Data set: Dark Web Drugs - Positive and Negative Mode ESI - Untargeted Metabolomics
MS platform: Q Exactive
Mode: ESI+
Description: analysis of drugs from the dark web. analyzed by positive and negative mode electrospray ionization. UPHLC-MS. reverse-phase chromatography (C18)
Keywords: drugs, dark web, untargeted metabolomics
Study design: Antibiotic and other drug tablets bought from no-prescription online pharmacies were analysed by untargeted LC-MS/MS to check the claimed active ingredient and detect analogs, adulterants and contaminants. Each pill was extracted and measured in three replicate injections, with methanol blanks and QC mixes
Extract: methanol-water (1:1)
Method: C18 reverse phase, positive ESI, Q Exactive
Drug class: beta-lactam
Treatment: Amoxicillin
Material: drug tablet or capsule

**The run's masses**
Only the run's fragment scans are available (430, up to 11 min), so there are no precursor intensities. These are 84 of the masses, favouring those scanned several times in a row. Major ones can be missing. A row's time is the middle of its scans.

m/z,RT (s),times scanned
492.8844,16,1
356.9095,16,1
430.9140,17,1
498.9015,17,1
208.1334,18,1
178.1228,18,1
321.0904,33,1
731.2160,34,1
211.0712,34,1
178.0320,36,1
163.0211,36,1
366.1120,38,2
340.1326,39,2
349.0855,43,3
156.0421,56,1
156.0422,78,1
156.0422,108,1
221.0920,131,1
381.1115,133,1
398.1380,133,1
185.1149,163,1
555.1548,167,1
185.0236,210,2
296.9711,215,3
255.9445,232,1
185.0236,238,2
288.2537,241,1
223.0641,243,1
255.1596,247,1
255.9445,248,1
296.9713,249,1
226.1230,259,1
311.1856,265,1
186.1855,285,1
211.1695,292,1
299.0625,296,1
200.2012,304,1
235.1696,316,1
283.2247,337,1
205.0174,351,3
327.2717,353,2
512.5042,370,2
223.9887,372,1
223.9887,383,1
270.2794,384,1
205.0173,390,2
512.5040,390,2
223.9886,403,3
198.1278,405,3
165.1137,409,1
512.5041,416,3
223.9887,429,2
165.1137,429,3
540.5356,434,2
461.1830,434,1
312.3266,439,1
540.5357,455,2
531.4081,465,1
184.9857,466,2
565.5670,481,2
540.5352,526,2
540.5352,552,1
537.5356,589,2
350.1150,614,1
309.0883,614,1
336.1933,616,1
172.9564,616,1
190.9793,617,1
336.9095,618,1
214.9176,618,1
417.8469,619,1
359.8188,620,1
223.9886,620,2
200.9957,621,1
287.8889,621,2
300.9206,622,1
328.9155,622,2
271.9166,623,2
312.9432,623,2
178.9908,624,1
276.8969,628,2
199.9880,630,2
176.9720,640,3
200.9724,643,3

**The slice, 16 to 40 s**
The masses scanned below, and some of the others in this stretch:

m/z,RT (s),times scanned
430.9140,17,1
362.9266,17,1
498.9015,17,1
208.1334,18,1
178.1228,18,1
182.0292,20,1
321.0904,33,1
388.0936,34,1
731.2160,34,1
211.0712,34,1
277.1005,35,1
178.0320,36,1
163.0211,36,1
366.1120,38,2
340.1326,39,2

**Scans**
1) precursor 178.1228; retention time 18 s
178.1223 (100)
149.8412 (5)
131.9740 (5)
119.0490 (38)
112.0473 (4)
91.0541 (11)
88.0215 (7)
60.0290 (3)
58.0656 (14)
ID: Ion formula C11H16NO+; adduct and structure open.
Fragment ions:
- m/z 178.1223 C11H16NO+ (precursor)
- m/z 119.0490 C8H7O+ (C3H9N lost)
- m/z 91.0541 C7H7+ (C4H9NO lost)
- m/z 58.0656 C3H8N+
Possible structures for C11H16NO [M]+ (probability):
- 0.34 (3-formylphenyl)methyl-trimethylazanium, C[N+](C)(C)Cc1cccc(C=O)c1
- 0.27 (2-formylphenyl)methyl-trimethylazanium, C[N+](C)(C)Cc1ccccc1C=O
- 0.16 trimethyl(phenacyl)azanium, C[N+](C)(C)CC(=O)c1ccccc1
- 0.04 (4-formylphenyl)methyl-trimethylazanium, C[N+](C)(C)Cc1ccc(C=O)cc1
- 0.19 something else

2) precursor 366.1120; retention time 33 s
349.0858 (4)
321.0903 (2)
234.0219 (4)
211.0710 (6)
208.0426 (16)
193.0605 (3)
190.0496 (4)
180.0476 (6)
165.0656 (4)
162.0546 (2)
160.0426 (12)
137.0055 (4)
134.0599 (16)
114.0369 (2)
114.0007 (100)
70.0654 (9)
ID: Putatively Amoxicillin (C16H19N3O5S, [M+H]+): CC1(C)SC2C(NC(=O)C(N)c3ccc(O)cc3)C(=O)N2C1C(=O)O.
Fragment ions:
- m/z 349.0858 C16H17N2O5S+ (NH3 lost)
- m/z 321.0903 C15H17N2O4S+ (CH3NO lost)
- m/z 234.0219 C11H8NO3S+
- m/z 211.0710 C9H11N2O4+
- m/z 208.0426 C10H10NO2S+
- m/z 193.0605 C9H9N2O3+
- m/z 190.0496 C10H8NO3+
- m/z 180.0476 C9H10NOS+
- m/z 165.0656 C8H9N2O2+ from *NC(=O)C(N)c1ccc(O)cc1
- m/z 162.0546 C9H8NO2+
- m/z 160.0426 C6H10NO2S+
- m/z 137.0055 C7H5OS+
- m/z 134.0599 C8H8NO+
- m/z 114.0007 C4H4NOS+
- m/z 70.0654 C4H8N+

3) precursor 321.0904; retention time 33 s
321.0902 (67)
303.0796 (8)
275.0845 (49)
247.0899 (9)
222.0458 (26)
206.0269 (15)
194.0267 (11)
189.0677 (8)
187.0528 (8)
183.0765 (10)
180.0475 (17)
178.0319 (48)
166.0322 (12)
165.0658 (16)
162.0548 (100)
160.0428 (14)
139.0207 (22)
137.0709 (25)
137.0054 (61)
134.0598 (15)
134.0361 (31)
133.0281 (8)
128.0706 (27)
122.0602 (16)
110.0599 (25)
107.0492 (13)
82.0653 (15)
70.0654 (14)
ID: Ion C15H17N2O4S+, likely [M+H]+ of C15H16N2O4S; structure open.
Fragment ions:
- m/z 321.0902 C15H17N2O4S+ (precursor)
- m/z 303.0796 C15H15N2O3S+ (H2O lost)
- m/z 275.0845 C14H15N2O2S+ (CH2O2 lost)
- m/z 247.0899 C13H15N2OS+ (C2H2O3 lost)
- m/z 222.0458 C10H10N2O2S+•
- m/z 206.0269 C10H8NO2S+
- m/z 194.0267 C9H8NO2S+
- m/z 187.0528 C7H11N2O2S+
- m/z 183.0765 C8H11N2O3+
- m/z 180.0475 C9H10NOS+
- m/z 178.0319 C9H8NOS+
- m/z 166.0322 C8H8NOS+
- m/z 165.0658 C8H9N2O2+
- m/z 162.0548 C9H8NO2+
- m/z 160.0428 C6H10NO2S+
- m/z 139.0207 C7H7OS+
- m/z 137.0709 C7H9N2O+
- m/z 137.0054 C7H5OS+
- m/z 134.0598 C8H8NO+
- m/z 134.0361 C8H6O2+•
- m/z 133.0281 C8H5O2+
- m/z 128.0706 C6H10NO2+
- m/z 122.0602 C7H8NO+
- m/z 110.0599 C6H8NO+
- m/z 107.0492 C7H7O+
- m/z 82.0653 C5H8N+
- m/z 70.0654 C4H8N+
Possible structures for C15H16N2O4S [M+H]+ (probability):
- 0.21 6beta-[(p-hydroxybenzylidene)amino]penicillanic acid, CC1(C)SC2C(N=Cc3ccc(O)cc3)C(=O)N2C1C(=O)O
- 0.09 C=C(C)C(C(=O)O)N1C(=O)C2NC(c3ccc(O)cc3)SC21 (in silico)
- 0.70 something else

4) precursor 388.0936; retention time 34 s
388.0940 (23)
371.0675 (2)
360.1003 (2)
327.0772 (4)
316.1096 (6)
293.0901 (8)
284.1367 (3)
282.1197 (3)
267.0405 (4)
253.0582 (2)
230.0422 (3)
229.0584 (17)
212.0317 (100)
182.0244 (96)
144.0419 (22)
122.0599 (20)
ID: Appears at about the same time as scan 2, and the two masses fit one molecule, C16H19N3O5S, as [M+H]+ there and [M+Na]+ here. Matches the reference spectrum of Amoxicillin. Formula C16H19N3O5S, ion [M+Na]+, structure CC1(C)SC2C(NC(=O)C(N)c3ccc(O)cc3)C(=O)N2C1C(=O)O.
Fragment ions:
- m/z 388.0940 C16H19N3NaO5S+ (precursor)
- m/z 371.0675 C16H16N2NaO5S+ (NH3 lost)
- m/z 327.0772 C15H16N2NaO3S+ (CH3NO2 lost)
- m/z 316.1096 C14H19N3NaO2S+ (C2O3 lost)
- m/z 293.0901 C15H14N2NaO3+ (CH5NO2S lost)
- m/z 284.1367 C14H19N3NaO2+
- m/z 267.0405 C9H12N2NaO4S+
- m/z 253.0582 C12H10N2NaO3+
- m/z 230.0422 C10H9NNaO4+
- m/z 229.0584 C10H10N2NaO3+
- m/z 212.0317 C10H7NNaO3+
- m/z 144.0419 C7H7NNaO+
- m/z 122.0599 C7H8NO+ from *C(N)c1ccc(O)cc1

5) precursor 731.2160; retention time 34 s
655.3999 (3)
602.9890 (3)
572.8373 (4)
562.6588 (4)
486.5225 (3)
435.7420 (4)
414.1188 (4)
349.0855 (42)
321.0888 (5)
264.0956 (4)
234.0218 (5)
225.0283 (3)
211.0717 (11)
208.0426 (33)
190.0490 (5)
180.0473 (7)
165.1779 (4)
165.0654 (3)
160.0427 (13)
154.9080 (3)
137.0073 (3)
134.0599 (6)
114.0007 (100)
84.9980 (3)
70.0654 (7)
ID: Elutes with scan 2, and the two masses fit one molecule, C16H19N3O5S, as [M+H]+ there and [2M+H]+ here. So this ion is probably C32H39N6O10S2+.
Fragment ions:
- m/z 208.0426 C10H10NO2S+
- m/z 190.0490 C10H8NO3+
- m/z 180.0473 C9H10NOS+
- m/z 160.0427 C6H10NO2S+
- m/z 134.0599 C8H8NO+
- m/z 114.0007 C4H4NOS+
- m/z 70.0654 C4H8N+

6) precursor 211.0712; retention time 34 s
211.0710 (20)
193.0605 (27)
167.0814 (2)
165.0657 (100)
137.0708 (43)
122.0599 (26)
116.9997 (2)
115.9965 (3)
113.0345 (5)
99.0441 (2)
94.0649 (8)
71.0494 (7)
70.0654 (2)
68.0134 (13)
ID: Ion C9H11N2O4+, likely [M+H]+ of C9H10N2O4; structure open.
Fragment ions:
- m/z 211.0710 C9H11N2O4+ (precursor)
- m/z 193.0605 C9H9N2O3+ (H2O lost)
- m/z 165.0657 C8H9N2O2+ (CH2O2 lost)
- m/z 137.0708 C7H9N2O+ (C2H2O3 lost)
- m/z 122.0599 C7H8NO+ (C2H3NO3 lost)
- m/z 113.0345 C4H5N2O2+ (C5H6O2 lost)
- m/z 94.0649 C6H8N+
- m/z 71.0494 C4H7O+
- m/z 68.0134 C3H2NO+

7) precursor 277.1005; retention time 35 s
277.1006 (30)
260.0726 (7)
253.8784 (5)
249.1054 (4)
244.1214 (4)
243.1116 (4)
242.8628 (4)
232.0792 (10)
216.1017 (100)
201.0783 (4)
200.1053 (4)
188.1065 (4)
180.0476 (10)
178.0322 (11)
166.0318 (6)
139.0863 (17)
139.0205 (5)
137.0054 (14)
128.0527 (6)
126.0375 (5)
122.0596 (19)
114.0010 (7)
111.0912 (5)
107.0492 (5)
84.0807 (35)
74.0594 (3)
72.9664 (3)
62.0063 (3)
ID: Ion formula C14H17N2O2S+; adduct and structure open.
Fragment ions:
- m/z 277.1006 C14H17N2O2S+ (precursor)
- m/z 249.1054 C13H17N2OS+ (CO lost)
- m/z 243.1116 C14H15N2O2+ (H2S lost)
- m/z 232.0792 C13H14NOS+ (CH3NO lost)
- m/z 216.1017 C13H14NO2+ (CH3NS lost)
- m/z 188.1065 C12H14NO+ (C2H3NOS lost)
- m/z 180.0476 C9H10NOS+ (C5H7NO lost)
- m/z 178.0322 C9H8NOS+ (C5H9NO lost)
- m/z 166.0318 C8H8NOS+
- m/z 139.0863 C7H11N2O+
- m/z 139.0205 C7H7OS+
- m/z 137.0054 C7H5OS+
- m/z 128.0527 C6H10NS+
- m/z 126.0375 C6H8NS+
- m/z 122.0596 C7H8NO+
- m/z 114.0010 C4H4NOS+
- m/z 111.0912 C6H11N2+
- m/z 107.0492 C7H7O+
- m/z 84.0807 C5H10N+

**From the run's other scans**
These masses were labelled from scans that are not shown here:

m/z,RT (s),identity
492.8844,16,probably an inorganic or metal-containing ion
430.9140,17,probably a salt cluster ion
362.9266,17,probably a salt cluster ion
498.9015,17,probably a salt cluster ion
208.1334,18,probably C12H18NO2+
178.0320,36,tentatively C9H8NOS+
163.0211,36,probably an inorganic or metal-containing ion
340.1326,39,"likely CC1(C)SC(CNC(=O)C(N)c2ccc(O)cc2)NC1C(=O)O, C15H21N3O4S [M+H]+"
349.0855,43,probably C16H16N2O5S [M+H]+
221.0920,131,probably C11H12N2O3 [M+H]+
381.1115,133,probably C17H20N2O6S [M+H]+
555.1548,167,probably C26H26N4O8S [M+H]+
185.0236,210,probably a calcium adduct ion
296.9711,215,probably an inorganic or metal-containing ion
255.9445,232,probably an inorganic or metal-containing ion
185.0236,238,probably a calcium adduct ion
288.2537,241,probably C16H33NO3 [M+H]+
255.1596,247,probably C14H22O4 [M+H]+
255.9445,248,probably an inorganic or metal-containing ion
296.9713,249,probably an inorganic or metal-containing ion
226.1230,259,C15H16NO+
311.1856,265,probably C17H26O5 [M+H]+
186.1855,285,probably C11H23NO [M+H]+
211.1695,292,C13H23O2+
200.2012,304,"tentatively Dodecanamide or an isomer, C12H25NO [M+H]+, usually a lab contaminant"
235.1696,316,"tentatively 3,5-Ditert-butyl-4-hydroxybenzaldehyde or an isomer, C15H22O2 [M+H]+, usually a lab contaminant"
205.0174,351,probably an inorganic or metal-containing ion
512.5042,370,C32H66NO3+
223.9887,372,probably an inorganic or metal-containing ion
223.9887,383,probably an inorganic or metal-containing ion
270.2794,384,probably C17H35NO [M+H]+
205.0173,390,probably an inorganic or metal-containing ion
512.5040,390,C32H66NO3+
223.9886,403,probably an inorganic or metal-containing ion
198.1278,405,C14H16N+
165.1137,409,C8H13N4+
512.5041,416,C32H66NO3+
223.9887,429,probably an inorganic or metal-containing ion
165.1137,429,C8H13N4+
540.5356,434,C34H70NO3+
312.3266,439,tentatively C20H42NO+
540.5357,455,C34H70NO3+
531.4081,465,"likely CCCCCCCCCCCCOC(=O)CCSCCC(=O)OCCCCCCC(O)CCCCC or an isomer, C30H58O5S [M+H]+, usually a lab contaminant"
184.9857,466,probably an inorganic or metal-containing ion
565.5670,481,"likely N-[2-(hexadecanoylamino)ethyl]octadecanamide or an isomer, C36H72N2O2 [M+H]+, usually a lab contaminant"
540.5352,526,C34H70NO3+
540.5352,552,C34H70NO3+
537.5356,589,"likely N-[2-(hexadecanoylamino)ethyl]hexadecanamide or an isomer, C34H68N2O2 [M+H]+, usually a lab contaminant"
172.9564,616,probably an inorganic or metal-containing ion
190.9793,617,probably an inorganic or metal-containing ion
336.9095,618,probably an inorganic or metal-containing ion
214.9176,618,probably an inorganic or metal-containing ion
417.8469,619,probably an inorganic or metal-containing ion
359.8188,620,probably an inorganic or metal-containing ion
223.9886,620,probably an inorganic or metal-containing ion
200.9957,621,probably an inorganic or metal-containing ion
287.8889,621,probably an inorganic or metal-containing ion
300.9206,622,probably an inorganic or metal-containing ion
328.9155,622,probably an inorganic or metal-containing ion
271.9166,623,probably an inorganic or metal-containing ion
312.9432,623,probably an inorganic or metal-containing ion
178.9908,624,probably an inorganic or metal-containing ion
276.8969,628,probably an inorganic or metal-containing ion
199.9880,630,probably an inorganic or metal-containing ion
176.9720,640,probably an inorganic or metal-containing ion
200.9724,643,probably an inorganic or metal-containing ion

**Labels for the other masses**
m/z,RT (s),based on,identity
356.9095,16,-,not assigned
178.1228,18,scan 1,C11H16NO+
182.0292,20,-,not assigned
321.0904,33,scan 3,probably C15H16N2O4S [M+H]+
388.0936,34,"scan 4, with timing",probably [M+Na]+ of the molecule that gives 366.1120 (putatively Amoxicillin)
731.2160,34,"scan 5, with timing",probably [2M+H]+ of the molecule that gives 366.1120 (putatively Amoxicillin)
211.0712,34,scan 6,probably C9H10N2O4 [M+H]+
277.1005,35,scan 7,C14H17N2O2S+
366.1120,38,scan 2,"putatively Amoxicillin, C16H19N3O5S [M+H]+"
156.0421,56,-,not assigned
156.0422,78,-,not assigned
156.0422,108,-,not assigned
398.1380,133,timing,probably [M+NH4]+ of the molecule that gives 381.1115 (C17H20N2O6S)
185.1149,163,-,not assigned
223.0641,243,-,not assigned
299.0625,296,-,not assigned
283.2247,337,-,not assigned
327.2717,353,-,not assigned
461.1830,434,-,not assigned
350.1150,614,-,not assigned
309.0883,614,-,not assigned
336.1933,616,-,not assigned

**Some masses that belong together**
- At 38 s, 3 masses probably come from one molecule, putatively Amoxicillin (C16H19N3O5S): 366.1120 [M+H]+, 388.0936 [M+Na]+ and 731.2160 [2M+H]+.
- At 133 s, 2 masses probably come from one molecule, C17H20N2O6S: 381.1115 [M+H]+ and 398.1380 [M+NH4]+.